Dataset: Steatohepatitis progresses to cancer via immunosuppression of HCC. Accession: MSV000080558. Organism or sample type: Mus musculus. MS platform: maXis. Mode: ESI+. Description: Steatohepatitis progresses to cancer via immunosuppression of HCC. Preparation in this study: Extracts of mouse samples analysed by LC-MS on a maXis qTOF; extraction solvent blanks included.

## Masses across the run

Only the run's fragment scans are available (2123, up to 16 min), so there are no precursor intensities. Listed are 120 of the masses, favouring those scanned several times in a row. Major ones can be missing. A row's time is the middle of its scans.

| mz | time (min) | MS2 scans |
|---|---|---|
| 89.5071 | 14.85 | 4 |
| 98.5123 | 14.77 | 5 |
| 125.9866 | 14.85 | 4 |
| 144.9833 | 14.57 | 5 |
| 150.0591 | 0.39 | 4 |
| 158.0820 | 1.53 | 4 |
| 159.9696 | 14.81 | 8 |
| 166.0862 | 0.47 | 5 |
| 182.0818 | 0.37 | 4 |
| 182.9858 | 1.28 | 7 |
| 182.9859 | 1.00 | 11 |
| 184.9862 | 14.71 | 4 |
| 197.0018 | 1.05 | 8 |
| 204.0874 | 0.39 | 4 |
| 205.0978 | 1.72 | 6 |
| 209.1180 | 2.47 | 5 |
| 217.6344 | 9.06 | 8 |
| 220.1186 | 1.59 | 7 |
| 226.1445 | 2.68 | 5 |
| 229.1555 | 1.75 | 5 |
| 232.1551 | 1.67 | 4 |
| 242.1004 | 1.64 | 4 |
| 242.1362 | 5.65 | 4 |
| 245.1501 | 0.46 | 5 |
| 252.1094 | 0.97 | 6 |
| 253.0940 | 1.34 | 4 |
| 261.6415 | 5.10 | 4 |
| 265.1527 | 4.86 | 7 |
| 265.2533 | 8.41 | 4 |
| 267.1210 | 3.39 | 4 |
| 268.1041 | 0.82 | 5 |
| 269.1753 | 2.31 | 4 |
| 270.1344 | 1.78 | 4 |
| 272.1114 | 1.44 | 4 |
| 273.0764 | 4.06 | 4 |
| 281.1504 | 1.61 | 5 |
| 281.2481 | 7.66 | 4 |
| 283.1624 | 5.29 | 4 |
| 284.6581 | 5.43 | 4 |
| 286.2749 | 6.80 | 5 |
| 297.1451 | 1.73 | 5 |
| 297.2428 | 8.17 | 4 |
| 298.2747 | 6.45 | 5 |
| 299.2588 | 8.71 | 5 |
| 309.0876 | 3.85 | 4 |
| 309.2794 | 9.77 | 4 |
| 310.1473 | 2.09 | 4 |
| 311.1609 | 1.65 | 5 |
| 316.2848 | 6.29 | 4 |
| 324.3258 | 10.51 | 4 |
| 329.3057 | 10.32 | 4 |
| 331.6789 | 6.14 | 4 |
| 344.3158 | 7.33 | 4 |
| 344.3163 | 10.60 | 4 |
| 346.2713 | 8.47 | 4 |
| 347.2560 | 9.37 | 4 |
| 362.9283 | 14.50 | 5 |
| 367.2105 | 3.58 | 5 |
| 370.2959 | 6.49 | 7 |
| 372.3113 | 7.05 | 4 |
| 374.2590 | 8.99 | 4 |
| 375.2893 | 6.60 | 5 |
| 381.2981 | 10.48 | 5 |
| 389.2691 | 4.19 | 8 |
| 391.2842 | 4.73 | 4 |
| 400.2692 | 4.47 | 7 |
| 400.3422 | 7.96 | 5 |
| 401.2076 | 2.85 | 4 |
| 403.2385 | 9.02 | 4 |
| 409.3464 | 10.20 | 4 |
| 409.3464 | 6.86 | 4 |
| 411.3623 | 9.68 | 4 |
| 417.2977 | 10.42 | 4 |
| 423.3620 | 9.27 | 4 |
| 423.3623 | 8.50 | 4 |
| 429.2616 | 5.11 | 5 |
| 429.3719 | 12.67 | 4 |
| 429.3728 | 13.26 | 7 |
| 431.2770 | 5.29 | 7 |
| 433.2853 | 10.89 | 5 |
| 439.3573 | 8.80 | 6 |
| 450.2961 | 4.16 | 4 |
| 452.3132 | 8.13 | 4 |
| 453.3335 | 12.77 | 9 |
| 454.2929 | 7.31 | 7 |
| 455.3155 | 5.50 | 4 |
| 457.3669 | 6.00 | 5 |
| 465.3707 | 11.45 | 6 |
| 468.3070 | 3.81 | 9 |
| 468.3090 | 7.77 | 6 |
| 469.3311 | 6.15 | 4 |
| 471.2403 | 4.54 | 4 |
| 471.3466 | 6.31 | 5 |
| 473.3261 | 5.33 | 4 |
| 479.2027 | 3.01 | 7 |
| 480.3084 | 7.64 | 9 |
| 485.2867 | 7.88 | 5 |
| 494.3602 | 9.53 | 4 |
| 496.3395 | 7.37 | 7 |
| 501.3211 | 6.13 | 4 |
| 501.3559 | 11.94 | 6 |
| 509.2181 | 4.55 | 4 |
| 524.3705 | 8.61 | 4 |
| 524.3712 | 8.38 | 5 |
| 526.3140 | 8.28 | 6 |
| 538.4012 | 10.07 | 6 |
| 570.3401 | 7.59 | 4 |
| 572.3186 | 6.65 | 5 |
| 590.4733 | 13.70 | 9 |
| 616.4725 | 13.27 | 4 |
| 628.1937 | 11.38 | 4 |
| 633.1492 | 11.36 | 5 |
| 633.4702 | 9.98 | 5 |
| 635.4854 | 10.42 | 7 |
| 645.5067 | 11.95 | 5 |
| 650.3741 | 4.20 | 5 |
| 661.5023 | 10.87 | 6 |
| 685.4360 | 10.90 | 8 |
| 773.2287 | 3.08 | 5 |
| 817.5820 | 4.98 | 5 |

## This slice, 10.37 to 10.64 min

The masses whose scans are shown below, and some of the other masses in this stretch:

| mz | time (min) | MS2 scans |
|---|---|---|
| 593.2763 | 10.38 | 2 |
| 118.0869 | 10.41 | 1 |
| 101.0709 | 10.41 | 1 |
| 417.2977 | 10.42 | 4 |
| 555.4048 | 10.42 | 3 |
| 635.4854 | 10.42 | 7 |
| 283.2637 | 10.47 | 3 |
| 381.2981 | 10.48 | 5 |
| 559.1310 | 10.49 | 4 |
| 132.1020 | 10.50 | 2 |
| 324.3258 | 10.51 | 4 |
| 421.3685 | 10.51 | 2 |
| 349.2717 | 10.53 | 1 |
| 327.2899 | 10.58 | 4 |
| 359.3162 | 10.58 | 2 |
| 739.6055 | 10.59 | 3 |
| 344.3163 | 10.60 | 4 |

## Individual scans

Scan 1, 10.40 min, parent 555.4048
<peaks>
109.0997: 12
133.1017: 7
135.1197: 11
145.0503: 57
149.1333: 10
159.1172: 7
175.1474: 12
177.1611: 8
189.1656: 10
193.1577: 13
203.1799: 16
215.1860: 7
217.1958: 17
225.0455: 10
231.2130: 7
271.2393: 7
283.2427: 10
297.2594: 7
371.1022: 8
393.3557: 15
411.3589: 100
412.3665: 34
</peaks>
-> Likely siloxane background ion. This scan alone may not settle the call. (p = 0.93)

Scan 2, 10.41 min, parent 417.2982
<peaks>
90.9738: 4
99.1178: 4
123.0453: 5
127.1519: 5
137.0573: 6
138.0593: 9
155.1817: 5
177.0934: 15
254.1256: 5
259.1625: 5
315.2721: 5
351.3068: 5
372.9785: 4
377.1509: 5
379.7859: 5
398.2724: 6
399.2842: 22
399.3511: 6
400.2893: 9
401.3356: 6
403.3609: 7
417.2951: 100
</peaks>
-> By mass alone: 123.0453 C7H7O2+, 99.1178 C7H15+.

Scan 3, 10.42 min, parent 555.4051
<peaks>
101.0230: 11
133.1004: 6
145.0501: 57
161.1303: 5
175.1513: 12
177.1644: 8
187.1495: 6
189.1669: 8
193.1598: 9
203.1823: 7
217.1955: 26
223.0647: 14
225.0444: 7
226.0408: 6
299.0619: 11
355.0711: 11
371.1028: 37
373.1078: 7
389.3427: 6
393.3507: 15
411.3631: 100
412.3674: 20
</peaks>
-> Likely siloxane background ion. This scan alone may not settle the call. (p = 0.93)

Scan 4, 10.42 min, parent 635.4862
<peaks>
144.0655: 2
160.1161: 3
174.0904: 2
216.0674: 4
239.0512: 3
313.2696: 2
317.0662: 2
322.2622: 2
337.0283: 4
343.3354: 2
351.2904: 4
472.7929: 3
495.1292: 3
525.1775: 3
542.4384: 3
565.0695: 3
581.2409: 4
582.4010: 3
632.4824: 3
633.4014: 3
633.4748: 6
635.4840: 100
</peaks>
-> Tentative composition C36H68NaO7+. This scan alone may not settle the call.

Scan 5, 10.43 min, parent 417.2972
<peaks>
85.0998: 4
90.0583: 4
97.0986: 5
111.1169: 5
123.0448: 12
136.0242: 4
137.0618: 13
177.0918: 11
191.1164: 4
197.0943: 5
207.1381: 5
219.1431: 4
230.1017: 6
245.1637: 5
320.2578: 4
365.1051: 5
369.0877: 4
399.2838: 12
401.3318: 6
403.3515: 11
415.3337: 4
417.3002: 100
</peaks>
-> Tentative composition C26H41O4+. This scan alone may not settle the call.

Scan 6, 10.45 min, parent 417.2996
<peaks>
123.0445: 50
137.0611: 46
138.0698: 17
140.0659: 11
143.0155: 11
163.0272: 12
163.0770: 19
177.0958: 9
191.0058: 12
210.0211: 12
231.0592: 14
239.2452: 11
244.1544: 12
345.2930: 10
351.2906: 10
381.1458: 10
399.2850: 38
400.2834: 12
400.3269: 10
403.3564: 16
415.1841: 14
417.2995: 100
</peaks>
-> Tentative composition C26H41O4+.

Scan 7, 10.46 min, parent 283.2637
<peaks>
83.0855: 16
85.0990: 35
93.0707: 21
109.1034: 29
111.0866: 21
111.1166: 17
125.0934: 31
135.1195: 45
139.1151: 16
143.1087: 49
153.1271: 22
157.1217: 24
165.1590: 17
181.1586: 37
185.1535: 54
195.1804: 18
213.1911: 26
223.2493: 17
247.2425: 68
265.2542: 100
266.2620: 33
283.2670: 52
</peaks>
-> Candidate ion formulas, none certain: C18H35O2+ 0.89. If right, neutral C18H34O2, [M+H]+. If C18H35O2+: peaks explained: 265.2542 C18H33O+, 247.2425 C18H31+, 185.1535 C11H21O2+, 181.1586 C12H21O+, 157.1217 C9H17O2+, 153.1271 C10H17O+, 111.1166 C8H15+, 93.0707 C7H9+, 83.0855 C6H11+. Losses from the precursor: H2O to 265.2542, 2 H2O to 247.2425.

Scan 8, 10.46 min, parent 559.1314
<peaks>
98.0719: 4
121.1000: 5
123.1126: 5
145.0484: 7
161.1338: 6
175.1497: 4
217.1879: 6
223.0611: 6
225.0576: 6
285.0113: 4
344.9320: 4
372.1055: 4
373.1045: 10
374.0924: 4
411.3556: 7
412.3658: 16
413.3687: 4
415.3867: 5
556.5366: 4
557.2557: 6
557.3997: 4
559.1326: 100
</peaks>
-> By mass alone: 161.1338 C12H17+.

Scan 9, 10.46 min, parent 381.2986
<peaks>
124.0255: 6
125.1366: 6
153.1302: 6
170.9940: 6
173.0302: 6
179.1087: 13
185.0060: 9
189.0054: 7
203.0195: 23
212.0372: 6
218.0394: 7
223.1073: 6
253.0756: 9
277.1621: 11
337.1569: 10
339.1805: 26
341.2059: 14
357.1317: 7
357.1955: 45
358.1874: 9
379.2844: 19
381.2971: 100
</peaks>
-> Tentative composition C21H42NaO4+. This scan alone may not settle the call. Some main peaks are unassigned, so the spectrum may be mixed.

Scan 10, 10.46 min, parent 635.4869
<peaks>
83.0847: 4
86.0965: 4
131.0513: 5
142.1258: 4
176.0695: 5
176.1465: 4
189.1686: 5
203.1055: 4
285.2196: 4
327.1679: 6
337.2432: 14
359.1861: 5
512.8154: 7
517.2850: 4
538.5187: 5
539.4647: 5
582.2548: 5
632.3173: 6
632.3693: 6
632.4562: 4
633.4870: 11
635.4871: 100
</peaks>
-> By mass alone: 86.0965 C5H12N+, 83.0847 C6H11+. Commonly read as 86.0965 (leucine or isoleucine immonium), though other structures fit.

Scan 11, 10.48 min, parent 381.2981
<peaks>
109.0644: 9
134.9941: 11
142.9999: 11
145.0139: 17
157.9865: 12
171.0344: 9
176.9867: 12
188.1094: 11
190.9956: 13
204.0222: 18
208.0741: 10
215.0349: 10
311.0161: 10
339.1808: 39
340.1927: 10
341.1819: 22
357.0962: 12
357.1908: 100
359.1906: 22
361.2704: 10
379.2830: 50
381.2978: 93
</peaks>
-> Tentative composition C21H42NaO4+. This scan alone may not settle the call. Some main peaks are unassigned, so the spectrum may be mixed.

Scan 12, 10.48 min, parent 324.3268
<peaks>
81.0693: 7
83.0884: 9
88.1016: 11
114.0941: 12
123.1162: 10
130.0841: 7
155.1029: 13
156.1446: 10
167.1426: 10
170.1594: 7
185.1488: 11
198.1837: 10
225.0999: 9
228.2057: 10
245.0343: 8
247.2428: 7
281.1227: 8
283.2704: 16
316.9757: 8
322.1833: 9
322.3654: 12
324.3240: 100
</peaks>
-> Tentative composition C21H42NO+. This scan alone may not settle the call.

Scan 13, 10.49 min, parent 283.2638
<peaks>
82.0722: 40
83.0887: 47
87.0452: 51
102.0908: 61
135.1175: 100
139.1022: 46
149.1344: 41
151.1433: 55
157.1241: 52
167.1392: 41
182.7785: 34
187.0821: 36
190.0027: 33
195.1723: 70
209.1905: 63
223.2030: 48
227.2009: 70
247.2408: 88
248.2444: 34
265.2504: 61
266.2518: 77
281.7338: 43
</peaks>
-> The ion is C18H35O2+. Some main peaks are unassigned, so the spectrum may be mixed.

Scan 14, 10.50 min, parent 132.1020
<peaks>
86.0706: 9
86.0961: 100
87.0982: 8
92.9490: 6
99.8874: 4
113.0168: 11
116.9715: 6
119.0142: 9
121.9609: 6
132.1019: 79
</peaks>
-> Likely formula C6H13NO2 ([M+H]+, ion C6H14NO2+). (p = 0.99). Class: Carboxylic acids and derivatives.
Ranked candidates for C6H13NO2 [M+H]+:
  Leucine, CC(C)CC(N)C(=O)O, p=34%
  Isoleucine, CCC(C)C(N)C(=O)O, p=3%
  something else, p=63%
Assigned peaks:
  86.0961: C5H12N+ (CH2O2 lost)
  132.1019: C6H14NO2+ (precursor)

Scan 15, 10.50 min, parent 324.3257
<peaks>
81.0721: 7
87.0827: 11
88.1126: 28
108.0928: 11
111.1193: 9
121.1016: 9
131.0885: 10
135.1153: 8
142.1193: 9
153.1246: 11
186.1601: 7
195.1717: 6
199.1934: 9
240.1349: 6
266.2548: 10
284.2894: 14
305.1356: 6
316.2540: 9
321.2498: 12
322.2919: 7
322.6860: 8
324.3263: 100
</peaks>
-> Tentative composition C21H42NO+.

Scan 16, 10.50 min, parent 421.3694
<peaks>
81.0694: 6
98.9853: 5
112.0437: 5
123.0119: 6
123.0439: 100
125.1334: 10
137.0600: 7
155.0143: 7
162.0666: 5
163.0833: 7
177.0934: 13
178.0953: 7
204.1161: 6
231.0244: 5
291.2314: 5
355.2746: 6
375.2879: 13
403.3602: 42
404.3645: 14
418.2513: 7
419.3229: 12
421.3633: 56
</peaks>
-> Losses from the precursor: H2O to 403.3602. By mass alone: 125.1334 C9H17+.

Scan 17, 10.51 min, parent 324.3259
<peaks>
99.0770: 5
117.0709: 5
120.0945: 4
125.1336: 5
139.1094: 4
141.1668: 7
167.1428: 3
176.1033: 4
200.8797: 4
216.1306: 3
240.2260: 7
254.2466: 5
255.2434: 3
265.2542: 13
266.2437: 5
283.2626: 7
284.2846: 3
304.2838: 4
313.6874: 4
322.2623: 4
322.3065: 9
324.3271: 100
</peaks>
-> Tentative composition C21H42NO+. This scan alone may not settle the call.

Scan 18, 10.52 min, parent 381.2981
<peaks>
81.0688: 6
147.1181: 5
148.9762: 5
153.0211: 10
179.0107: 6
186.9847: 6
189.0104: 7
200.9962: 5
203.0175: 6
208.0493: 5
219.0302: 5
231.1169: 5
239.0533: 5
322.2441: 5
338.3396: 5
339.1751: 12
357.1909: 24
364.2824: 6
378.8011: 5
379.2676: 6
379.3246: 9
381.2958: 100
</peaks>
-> Tentative composition C21H42NaO4+. This scan alone may not settle the call.

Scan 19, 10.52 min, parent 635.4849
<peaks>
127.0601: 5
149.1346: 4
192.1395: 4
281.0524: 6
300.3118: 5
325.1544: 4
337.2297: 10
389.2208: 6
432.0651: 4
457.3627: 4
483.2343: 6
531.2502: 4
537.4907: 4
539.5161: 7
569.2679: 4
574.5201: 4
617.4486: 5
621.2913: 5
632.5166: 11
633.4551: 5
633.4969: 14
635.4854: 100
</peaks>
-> Tentative composition C36H68NaO7+. This scan alone may not settle the call.

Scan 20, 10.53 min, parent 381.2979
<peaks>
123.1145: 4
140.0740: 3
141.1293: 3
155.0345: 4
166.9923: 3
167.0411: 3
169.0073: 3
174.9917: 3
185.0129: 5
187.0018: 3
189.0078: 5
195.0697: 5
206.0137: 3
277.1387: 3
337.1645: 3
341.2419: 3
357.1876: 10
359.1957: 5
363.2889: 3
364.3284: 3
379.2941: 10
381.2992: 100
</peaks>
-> Tentative composition C21H42NaO4+. This scan alone may not settle the call.

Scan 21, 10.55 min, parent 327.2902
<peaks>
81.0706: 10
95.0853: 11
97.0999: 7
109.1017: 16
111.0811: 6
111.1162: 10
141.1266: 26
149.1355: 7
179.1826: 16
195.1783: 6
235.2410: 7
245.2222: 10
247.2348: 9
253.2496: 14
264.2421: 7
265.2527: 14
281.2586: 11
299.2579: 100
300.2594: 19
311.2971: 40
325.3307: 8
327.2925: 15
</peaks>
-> Tentative composition C20H39O3+. (p = 0.78).
Assigned peaks:
  81.0706: C6H9+
  95.0853: C7H11+
  109.1017: C8H13+
  111.0811: C7H11O+
  111.1162: C8H15+
  141.1266: C9H17O+ (C11H22O2 lost)
  235.2410: C17H31+ (C3H8O3 lost)
  265.2527: C18H33O+ (C2H6O2 lost)
  299.2579: C18H35O3+ (C2H4 lost)
  327.2925: C20H39O3+ (precursor)

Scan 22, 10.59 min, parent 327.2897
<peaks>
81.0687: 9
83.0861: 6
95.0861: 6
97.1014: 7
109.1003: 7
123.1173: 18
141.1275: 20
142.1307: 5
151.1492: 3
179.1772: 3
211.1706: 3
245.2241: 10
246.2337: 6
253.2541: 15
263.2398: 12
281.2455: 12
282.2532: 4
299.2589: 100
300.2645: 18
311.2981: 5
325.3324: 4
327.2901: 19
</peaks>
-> Likely formula C20H38O3 ([M+H]+, ion C20H39O3+). (p = 0.97).
Ranked candidates for C20H38O3 [M+H]+:
  ethyl 10-oxooctadecanoate, CCCCCCCCC(=O)CCCCCCCCC(=O)OCC, p=25%
  something else, p=75%
Assigned peaks:
  83.0861: C6H11+
  95.0861: C7H11+
  97.1014: C7H13+
  109.1003: C8H13+
  123.1173: C9H15+
  141.1275: C9H17O+ (C11H22O2 lost)
  253.2541: C17H33O+ (C3H6O2 lost)
  299.2589: C18H35O3+ (C2H4 lost)
  327.2901: C20H39O3+ (precursor)

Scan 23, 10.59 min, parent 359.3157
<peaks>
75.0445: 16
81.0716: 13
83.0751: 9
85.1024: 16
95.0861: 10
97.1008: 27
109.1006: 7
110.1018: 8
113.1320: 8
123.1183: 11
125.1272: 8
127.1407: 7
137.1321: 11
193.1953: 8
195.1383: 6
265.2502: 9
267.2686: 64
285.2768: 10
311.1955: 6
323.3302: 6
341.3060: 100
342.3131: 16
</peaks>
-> [M+H]+ of MG 18:0, C21H42O4. (p = 0.93).
Assigned peaks:
  75.0445: C3H7O2+
  85.1024: C6H13+
  95.0861: C7H11+
  97.1008: C7H13+
  109.1006: C8H13+
  113.1320: C8H17+
  137.1321: C10H17+
  193.1953: C14H25+
  195.1383: C12H19O2+
  267.2686: C18H35O+ (C3H8O3 lost)
  341.3060: C21H41O3+ (H2O lost)

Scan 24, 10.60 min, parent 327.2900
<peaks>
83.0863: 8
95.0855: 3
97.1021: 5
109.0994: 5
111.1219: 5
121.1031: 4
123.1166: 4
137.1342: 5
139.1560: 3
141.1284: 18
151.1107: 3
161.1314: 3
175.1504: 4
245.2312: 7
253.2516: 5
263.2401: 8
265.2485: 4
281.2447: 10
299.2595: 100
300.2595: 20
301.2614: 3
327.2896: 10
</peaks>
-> Tentative composition C20H39O3+. This scan alone may not settle the call. (p = 0.81).
Assigned peaks:
  83.0863: C6H11+
  97.1021: C7H13+
  141.1284: C9H17O+ (C11H22O2 lost)
  253.2516: C17H33O+ (C3H6O2 lost)
  299.2595: C18H35O3+ (C2H4 lost)
  327.2896: C20H39O3+ (precursor)

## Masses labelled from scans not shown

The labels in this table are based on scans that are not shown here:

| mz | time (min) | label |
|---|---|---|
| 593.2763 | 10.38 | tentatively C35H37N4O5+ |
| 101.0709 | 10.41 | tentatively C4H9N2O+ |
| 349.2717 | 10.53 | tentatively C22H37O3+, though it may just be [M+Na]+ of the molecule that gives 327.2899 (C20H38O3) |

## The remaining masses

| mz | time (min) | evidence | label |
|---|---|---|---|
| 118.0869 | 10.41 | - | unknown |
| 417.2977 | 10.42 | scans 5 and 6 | tentatively C26H41O4+ |
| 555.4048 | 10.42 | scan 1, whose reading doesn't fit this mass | unknown |
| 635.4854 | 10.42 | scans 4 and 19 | tentatively C36H68NaO7+ |
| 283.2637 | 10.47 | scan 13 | probably C18H35O2+ (the spectrum may be mixed) |
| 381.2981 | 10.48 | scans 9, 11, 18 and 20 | tentatively C21H42NaO4+ (the spectrum may be mixed) |
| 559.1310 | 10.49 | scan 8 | unknown |
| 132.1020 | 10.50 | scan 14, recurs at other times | probably C6H13NO2 [M+H]+ (perhaps background, or a peak's tail) |
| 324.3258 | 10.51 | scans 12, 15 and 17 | tentatively C21H42NO+ |
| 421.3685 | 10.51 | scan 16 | unknown |
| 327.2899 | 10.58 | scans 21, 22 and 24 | probably C20H38O3 [M+H]+ |
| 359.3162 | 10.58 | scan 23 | MG 18:0, C21H42O4 [M+H]+ |
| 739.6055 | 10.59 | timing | probably [2M+Na]+ of the molecule that gives 359.3162 (MG 18:0) |
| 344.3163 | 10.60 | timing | probably [M+NH4]+ of the molecule that gives 327.2899 (C20H38O3) |

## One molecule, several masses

- At 10.58 min, 2 masses probably come from one molecule, C20H38O3: 327.2899 [M+H]+ and 344.3163 [M+NH4]+.
- At 10.58 min, 2 masses probably come from one molecule, MG 18:0 (C21H42O4): 359.3162 [M+H]+ and 739.6055 [2M+Na]+.